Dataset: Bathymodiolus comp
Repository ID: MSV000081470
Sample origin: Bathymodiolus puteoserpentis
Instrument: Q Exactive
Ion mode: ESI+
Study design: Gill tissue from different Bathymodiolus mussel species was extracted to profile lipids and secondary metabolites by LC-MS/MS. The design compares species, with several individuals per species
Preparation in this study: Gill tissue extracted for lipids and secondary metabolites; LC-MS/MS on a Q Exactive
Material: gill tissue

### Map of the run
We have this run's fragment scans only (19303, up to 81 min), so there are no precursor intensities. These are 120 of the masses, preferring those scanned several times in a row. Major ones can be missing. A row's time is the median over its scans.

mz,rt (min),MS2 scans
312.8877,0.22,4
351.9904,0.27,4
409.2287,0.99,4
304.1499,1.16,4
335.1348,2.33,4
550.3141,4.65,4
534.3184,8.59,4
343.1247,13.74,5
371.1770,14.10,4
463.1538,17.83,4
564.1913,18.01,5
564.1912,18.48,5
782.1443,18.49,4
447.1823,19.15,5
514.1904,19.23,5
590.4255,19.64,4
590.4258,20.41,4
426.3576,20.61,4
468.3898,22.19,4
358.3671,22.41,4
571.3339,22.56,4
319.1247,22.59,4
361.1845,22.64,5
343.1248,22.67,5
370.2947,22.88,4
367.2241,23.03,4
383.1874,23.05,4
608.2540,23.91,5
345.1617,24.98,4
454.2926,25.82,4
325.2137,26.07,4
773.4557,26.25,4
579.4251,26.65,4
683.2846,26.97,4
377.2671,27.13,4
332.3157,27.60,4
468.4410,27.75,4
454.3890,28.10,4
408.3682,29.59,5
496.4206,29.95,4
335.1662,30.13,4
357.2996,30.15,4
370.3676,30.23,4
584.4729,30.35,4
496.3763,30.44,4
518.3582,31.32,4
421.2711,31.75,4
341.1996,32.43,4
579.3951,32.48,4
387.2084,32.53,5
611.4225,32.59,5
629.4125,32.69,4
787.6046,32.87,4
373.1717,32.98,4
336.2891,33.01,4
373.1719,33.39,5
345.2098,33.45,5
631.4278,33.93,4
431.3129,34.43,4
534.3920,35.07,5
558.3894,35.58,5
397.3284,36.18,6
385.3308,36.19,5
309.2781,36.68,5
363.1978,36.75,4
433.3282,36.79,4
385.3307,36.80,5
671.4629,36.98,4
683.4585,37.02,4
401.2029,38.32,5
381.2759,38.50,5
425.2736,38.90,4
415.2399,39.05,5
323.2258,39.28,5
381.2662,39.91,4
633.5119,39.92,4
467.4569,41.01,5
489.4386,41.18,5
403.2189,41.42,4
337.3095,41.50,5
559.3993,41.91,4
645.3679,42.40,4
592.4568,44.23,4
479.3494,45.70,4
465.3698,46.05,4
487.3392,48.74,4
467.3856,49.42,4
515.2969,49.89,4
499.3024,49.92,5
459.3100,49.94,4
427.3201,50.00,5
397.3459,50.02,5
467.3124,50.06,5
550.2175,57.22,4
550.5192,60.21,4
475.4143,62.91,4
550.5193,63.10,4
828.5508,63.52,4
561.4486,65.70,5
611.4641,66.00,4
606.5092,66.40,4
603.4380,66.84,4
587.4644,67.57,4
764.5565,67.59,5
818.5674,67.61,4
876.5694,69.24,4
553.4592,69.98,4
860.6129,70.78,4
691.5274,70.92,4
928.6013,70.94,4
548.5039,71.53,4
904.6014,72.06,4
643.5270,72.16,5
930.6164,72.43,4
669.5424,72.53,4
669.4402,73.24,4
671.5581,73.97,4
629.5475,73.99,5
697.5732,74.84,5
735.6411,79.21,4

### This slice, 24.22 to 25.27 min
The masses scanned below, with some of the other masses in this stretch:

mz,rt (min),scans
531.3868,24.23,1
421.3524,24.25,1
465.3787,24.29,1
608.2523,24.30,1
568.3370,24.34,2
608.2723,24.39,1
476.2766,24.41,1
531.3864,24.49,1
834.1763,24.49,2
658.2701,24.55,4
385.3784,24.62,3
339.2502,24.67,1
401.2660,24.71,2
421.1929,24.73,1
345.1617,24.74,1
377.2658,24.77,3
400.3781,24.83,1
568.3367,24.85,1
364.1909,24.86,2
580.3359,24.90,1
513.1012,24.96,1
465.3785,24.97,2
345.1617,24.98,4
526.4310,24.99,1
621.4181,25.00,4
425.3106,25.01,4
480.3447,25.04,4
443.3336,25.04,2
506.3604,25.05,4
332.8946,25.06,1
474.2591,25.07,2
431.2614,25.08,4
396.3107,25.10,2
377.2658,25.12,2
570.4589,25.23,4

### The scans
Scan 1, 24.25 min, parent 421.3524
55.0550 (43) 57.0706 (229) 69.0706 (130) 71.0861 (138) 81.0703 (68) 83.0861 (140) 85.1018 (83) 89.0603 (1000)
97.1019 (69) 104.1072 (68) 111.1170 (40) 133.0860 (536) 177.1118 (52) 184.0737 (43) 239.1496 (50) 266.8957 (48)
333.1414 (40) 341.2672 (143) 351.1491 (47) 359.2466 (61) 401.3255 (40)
C23H49O6+; most likely C23H48O6 as [M+H]+. No structure assigned.
Peaks: 239.1496 C10H23O6+ (loss of C13H26) | 111.1170 C8H15+ | 97.1019 C7H13+ | 85.1018 C6H13+ | 83.0861 C6H11+ | 81.0703 C6H9+ | 71.0861 C5H11+ | 69.0706 C5H9+ | 57.0706 C4H9+ | 55.0550 C4H7+

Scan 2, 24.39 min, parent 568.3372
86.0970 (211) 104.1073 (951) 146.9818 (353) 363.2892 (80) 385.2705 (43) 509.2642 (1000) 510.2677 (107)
C28H52NNaO7P+; most likely C28H52NO7P as [M+Na]+. No structure assigned.
Peaks: 509.2642 C25H43NaO7P+ (loss of C3H9N) | 146.9818 C2H5NaO4P+ | 104.1073 C5H14NO+ | 86.0970 C5H12N+

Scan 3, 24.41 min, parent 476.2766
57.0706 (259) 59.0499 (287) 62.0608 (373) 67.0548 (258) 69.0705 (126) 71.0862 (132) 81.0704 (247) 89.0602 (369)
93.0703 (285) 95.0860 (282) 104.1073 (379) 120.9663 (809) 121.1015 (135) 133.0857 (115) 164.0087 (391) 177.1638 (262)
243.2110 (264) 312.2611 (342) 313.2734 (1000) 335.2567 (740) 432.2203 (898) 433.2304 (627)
Small ions: 121.1015 C9H13+, 104.1073 C5H14NO+, 95.0860 C7H11+, 93.0703 C7H9+, 89.0602 C4H9O2+, 81.0704 C6H9+, 71.0862 C5H11+, 69.0705 C5H9+, 67.0548 C5H7+, 62.0608 C2H8NO+, 59.0499 C3H7O+.

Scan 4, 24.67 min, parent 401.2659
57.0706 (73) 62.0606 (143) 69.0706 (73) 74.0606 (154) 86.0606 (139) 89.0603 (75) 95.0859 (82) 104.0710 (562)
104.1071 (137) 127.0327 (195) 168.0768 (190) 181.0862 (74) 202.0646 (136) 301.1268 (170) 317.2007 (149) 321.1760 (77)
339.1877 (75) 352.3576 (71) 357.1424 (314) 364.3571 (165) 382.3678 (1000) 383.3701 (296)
Ion formula probably C23H38NaO4+. This ion alone may not settle the call.

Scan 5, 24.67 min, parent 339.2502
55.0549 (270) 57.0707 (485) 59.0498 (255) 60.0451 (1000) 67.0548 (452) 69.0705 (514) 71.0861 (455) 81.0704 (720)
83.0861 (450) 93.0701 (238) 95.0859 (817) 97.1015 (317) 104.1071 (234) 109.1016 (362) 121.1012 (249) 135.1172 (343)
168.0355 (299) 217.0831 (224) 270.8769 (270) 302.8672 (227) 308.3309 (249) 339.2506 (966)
Small ions: 135.1172 C10H15+, 121.1012 C9H13+, 109.1016 C8H13+, 104.1071 C5H14NO+, 97.1015 C7H13+, 95.0859 C7H11+, 93.0701 C7H9+, 83.0861 C6H11+, 81.0704 C6H9+, 71.0861 C5H11+, 69.0705 C5H9+, 67.0548 C5H7+, 60.0451 C2H6NO+, 59.0498 C3H7O+, 55.0549 C4H7+.

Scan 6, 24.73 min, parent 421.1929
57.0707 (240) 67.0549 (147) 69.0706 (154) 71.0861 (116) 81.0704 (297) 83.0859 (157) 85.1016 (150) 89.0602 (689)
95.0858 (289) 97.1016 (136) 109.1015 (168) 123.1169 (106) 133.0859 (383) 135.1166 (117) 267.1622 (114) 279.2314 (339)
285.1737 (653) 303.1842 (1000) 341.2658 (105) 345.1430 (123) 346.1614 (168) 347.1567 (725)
Neutral losses: C2H5NO2 to 346.1614. Small ions: 133.0859 C6H13O3+, 123.1169 C9H15+, 109.1015 C8H13+, 97.1016 C7H13+, 95.0858 C7H11+, 89.0602 C4H9O2+, 85.1016 C6H13+, 83.0859 C6H11+, 81.0704 C6H9+, 71.0861 C5H11+, 69.0706 C5H9+, 67.0549 C5H7+.

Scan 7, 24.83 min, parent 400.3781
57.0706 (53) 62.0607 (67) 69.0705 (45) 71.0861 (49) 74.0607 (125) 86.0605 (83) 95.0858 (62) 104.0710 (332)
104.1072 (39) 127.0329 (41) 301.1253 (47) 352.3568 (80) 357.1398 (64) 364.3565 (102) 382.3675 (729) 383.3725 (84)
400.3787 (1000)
C24H50NO3+; most likely C24H49NO3 as [M+H]+. No structure assigned.

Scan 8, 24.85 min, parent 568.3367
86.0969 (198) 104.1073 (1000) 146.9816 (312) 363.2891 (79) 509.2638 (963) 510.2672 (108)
C28H52NNaO7P+; most likely C28H52NO7P as [M+Na]+. No structure assigned.
Peaks: 509.2638 C25H43NaO7P+ (loss of C3H9N) | 146.9816 C2H5NaO4P+ | 104.1073 C5H14NO+ | 86.0969 C5H12N+

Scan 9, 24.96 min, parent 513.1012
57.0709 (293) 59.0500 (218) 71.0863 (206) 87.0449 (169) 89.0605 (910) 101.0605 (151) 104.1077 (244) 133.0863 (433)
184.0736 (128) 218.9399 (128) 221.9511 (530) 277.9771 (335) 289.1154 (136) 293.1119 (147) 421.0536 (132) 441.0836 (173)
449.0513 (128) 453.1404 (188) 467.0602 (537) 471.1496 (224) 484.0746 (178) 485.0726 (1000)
Neutral losses: C2H4 to 485.0726, C2H6O to 467.0602. Small ions: 133.0863 C6H13O3+, 104.1077 C5H14NO+, 101.0605 C5H9O2+, 89.0605 C4H9O2+.

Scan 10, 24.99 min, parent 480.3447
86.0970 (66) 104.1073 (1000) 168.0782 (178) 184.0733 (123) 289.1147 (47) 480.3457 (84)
C24H51NO6P+; most likely C24H50NO6P as [M+H]+. No structure assigned. Likely class: Glycerophospholipids.
Peaks: 480.3457 C24H51NO6P+ (precursor) | 184.0733 C5H15NO4P+ | 168.0782 C5H15NO3P+ | 104.1073 C5H14NO+ | 86.0970 C5H12N+

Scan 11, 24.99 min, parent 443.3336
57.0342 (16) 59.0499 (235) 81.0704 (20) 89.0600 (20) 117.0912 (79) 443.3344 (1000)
Ion formula probably C23H48NaO6+.
Candidates for C23H48O6 [M+Na]+, with the chance of each: CCCCCCCCOC(C)COC(C)COC(C)COC(C)COC(C)CO 0.09 | CCCCCCCCOCC(C)OCC(C)OCC(C)OCC(C)OCC(C)O (in silico) 0.07 | CCCCOCC(C)OCC(C)OCC(C)OCC(C)OCC(C)OCCCC 0.04 | not listed 0.80
Peaks: 443.3344 C23H48NaO6+ (precursor) | 117.0912 C6H13O2+ | 81.0704 C6H9+ | 59.0499 C3H7O+ | 57.0342 C3H5O+

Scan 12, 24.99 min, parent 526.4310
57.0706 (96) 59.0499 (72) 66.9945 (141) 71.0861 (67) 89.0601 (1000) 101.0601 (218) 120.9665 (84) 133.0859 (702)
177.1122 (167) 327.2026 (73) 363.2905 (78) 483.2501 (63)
[M+NH4]+ of C27H56O8; a weak lead is CCCCCCCCCCCCCOCCOCCOCCOCCOCCOCCOCCO or something close to it.
Peaks: 327.2026 C14H31O8+ (loss of C13H29N) | 101.0601 C5H9O2+ | 71.0861 C5H11+ | 59.0499 C3H7O+ | 57.0706 C4H9+

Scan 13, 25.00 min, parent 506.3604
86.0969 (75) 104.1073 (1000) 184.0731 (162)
Likely the lipid LPC O-18:2 (C26H52NO6P, [M+H]+).
Peaks: 184.0731 C5H15NO4P+ | 104.1073 C5H14NO+ | 86.0969 C5H12N+

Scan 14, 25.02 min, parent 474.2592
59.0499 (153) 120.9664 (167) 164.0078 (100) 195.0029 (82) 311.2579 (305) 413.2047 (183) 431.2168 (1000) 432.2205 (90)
A weak lead: LPE 16:1, C21H42NO7P, [M+Na]+.
Peaks: 431.2168 C19H37NaO7P+ (loss of C2H5N) | 311.2579 C19H35O3+ (loss of C2H7NNaO4P) | 195.0029 C3H9NaO6P+ | 59.0499 C3H7O+

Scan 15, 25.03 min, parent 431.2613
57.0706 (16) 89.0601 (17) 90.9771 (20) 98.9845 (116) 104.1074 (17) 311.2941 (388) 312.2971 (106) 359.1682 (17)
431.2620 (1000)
Composition C20H40NaO8+; not identified further. This ion alone may not settle the call.

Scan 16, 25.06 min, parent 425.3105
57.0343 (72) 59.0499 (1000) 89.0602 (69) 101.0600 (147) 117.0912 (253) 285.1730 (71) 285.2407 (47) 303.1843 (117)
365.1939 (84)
Tentatively PPG (7), CC(O)COC(C)COC(C)COC(C)COC(C)COC(C)COC(C)CO (C21H44O8, [M+H]+).
Candidates for C21H44O8 [M+H]+, with the chance of each: PPG (7), CC(O)COC(C)COC(C)COC(C)COC(C)COC(C)COC(C)CO 0.70 | not listed 0.30
Peaks: 117.0912 C6H13O2+ | 101.0600 C5H9O2+ | 89.0602 C4H9O2+ | 59.0499 C3H7O+ | 57.0343 C3H5O+

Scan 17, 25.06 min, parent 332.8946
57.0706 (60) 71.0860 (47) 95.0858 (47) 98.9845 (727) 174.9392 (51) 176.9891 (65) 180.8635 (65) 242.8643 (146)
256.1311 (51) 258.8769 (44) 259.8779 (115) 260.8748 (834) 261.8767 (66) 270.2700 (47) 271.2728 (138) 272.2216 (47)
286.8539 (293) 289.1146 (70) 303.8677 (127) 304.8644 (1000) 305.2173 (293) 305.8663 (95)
Likely inorganic or metal-containing ion.

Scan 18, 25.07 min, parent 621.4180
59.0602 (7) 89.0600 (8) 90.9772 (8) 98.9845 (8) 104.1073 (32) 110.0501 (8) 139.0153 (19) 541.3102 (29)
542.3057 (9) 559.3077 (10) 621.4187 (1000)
Composition C30H62NaO11+; not identified further. This ion alone may not settle the call.

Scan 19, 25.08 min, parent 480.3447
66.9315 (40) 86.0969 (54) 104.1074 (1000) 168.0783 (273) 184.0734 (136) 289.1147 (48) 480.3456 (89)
C24H51NO6P+; most likely C24H50NO6P as [M+H]+. No structure assigned.
Peaks: 480.3456 C24H51NO6P+ (precursor) | 184.0734 C5H15NO4P+ | 168.0783 C5H15NO3P+ | 104.1074 C5H14NO+ | 86.0969 C5H12N+

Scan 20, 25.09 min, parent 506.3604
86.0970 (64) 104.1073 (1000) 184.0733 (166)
Likely the lipid LPC O-18:2 (C26H52NO6P, [M+H]+).
Peaks: 184.0733 C5H15NO4P+ | 104.1073 C5H14NO+ | 86.0970 C5H12N+

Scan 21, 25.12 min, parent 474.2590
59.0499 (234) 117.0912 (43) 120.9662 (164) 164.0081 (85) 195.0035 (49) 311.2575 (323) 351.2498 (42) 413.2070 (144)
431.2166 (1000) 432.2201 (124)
A weak lead: LPE 16:1, C21H42NO7P, [M+Na]+.
Peaks: 431.2166 C19H37NaO7P+ (loss of C2H5N) | 413.2070 C19H35NaO6P+ (loss of C2H7NO) | 311.2575 C17H36NaO3+ (loss of C4H6NO4P) | 195.0035 C3H9NaO6P+ | 164.0081 C2H8NNaO4P+ | 117.0912 C6H13O2+ | 59.0499 C3H7O+

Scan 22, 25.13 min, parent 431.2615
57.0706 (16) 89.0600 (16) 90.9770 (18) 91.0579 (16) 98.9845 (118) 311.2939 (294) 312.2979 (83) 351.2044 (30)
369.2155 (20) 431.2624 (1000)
Composition C20H40NaO8+; not identified further. This ion alone may not settle the call.

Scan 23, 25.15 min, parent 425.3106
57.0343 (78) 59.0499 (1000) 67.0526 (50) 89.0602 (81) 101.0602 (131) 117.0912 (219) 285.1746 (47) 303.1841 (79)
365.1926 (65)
Likely PPG (7), CC(O)COC(C)COC(C)COC(C)COC(C)COC(C)COC(C)CO (C21H44O8, [M+H]+).
Candidates for C21H44O8 [M+H]+, with the chance of each: PPG (7), CC(O)COC(C)COC(C)COC(C)COC(C)COC(C)COC(C)CO 0.70 | not listed 0.30
Peaks: 117.0912 C6H13O2+ | 101.0602 C5H9O2+ | 89.0602 C4H9O2+ (piece *COC(C)CO) | 59.0499 C3H7O+ | 57.0343 C3H5O+

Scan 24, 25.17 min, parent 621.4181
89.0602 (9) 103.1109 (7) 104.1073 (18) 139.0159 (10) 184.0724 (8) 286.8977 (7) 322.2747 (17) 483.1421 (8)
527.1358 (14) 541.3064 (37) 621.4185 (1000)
Composition C30H62NaO11+; not identified further. This ion alone may not settle the call.

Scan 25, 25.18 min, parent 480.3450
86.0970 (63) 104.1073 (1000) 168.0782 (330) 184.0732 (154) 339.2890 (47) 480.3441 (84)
C24H51NO6P+; most likely C24H50NO6P as [M+H]+. No structure assigned. Likely class: Glycerophospholipids.
Peaks: 480.3441 C24H51NO6P+ (precursor) | 184.0732 C5H15NO4P+ | 168.0782 C5H15NO3P+ | 104.1073 C5H14NO+ | 86.0970 C5H12N+

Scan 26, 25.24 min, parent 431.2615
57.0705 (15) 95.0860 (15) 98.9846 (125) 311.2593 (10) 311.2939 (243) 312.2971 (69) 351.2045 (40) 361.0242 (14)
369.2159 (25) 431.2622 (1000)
Ion formula probably C20H40NaO8+. This ion alone may not settle the call.

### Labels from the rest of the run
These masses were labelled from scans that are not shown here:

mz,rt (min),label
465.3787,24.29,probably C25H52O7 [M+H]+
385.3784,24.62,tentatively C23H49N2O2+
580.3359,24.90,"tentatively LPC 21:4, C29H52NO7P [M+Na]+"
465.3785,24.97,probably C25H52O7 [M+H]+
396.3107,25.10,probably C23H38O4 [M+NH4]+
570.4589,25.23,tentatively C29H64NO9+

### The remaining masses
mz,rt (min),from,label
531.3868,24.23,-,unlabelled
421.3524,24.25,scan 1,probably C23H48O6 [M+H]+
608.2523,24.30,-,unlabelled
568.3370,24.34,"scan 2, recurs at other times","probably C28H52NO7P [M+Na]+ (perhaps background, or a peak's tail)"
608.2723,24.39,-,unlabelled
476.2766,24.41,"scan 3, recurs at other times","unlabelled (perhaps background, or a peak's tail)"
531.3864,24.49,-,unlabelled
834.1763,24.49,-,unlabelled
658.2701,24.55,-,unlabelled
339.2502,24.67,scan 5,unlabelled
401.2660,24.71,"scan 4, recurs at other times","tentatively C23H38NaO4+ (perhaps background, or a peak's tail)"
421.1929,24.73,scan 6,unlabelled
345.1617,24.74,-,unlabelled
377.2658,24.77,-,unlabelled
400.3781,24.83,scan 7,probably C24H49NO3 [M+H]+
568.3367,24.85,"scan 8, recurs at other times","probably C28H52NO7P [M+Na]+ (perhaps background, or a peak's tail)"
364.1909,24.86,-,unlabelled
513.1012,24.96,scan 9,unlabelled
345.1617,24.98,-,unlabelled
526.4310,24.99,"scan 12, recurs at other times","tentatively CCCCCCCCCCCCCOCCOCCOCCOCCOCCOCCOCCO or an isomer, C27H56O8 [M+NH4]+, usually a lab contaminant (perhaps background, or a peak's tail)"
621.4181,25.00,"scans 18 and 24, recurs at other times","probably C30H62NaO11+ (perhaps background, or a peak's tail)"
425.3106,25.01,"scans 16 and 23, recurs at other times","likely PPG (7), C21H44O8 [M+H]+, usually a lab contaminant (perhaps background, or a peak's tail)"
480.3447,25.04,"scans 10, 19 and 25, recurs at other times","probably C24H50NO6P [M+H]+ (perhaps background, or a peak's tail)"
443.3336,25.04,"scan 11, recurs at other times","tentatively C23H48NaO6+ (perhaps background, or a peak's tail)"
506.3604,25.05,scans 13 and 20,"likely LPC O-18:2, C26H52NO6P [M+H]+"
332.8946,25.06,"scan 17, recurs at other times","probably an inorganic or metal-containing ion (perhaps background, or a peak's tail)"
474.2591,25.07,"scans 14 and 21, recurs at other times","tentatively LPE 16:1, C21H42NO7P [M+Na]+ (perhaps background, or a peak's tail)"
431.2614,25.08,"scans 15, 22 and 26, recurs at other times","probably C20H40NaO8+ (perhaps background, or a peak's tail)"
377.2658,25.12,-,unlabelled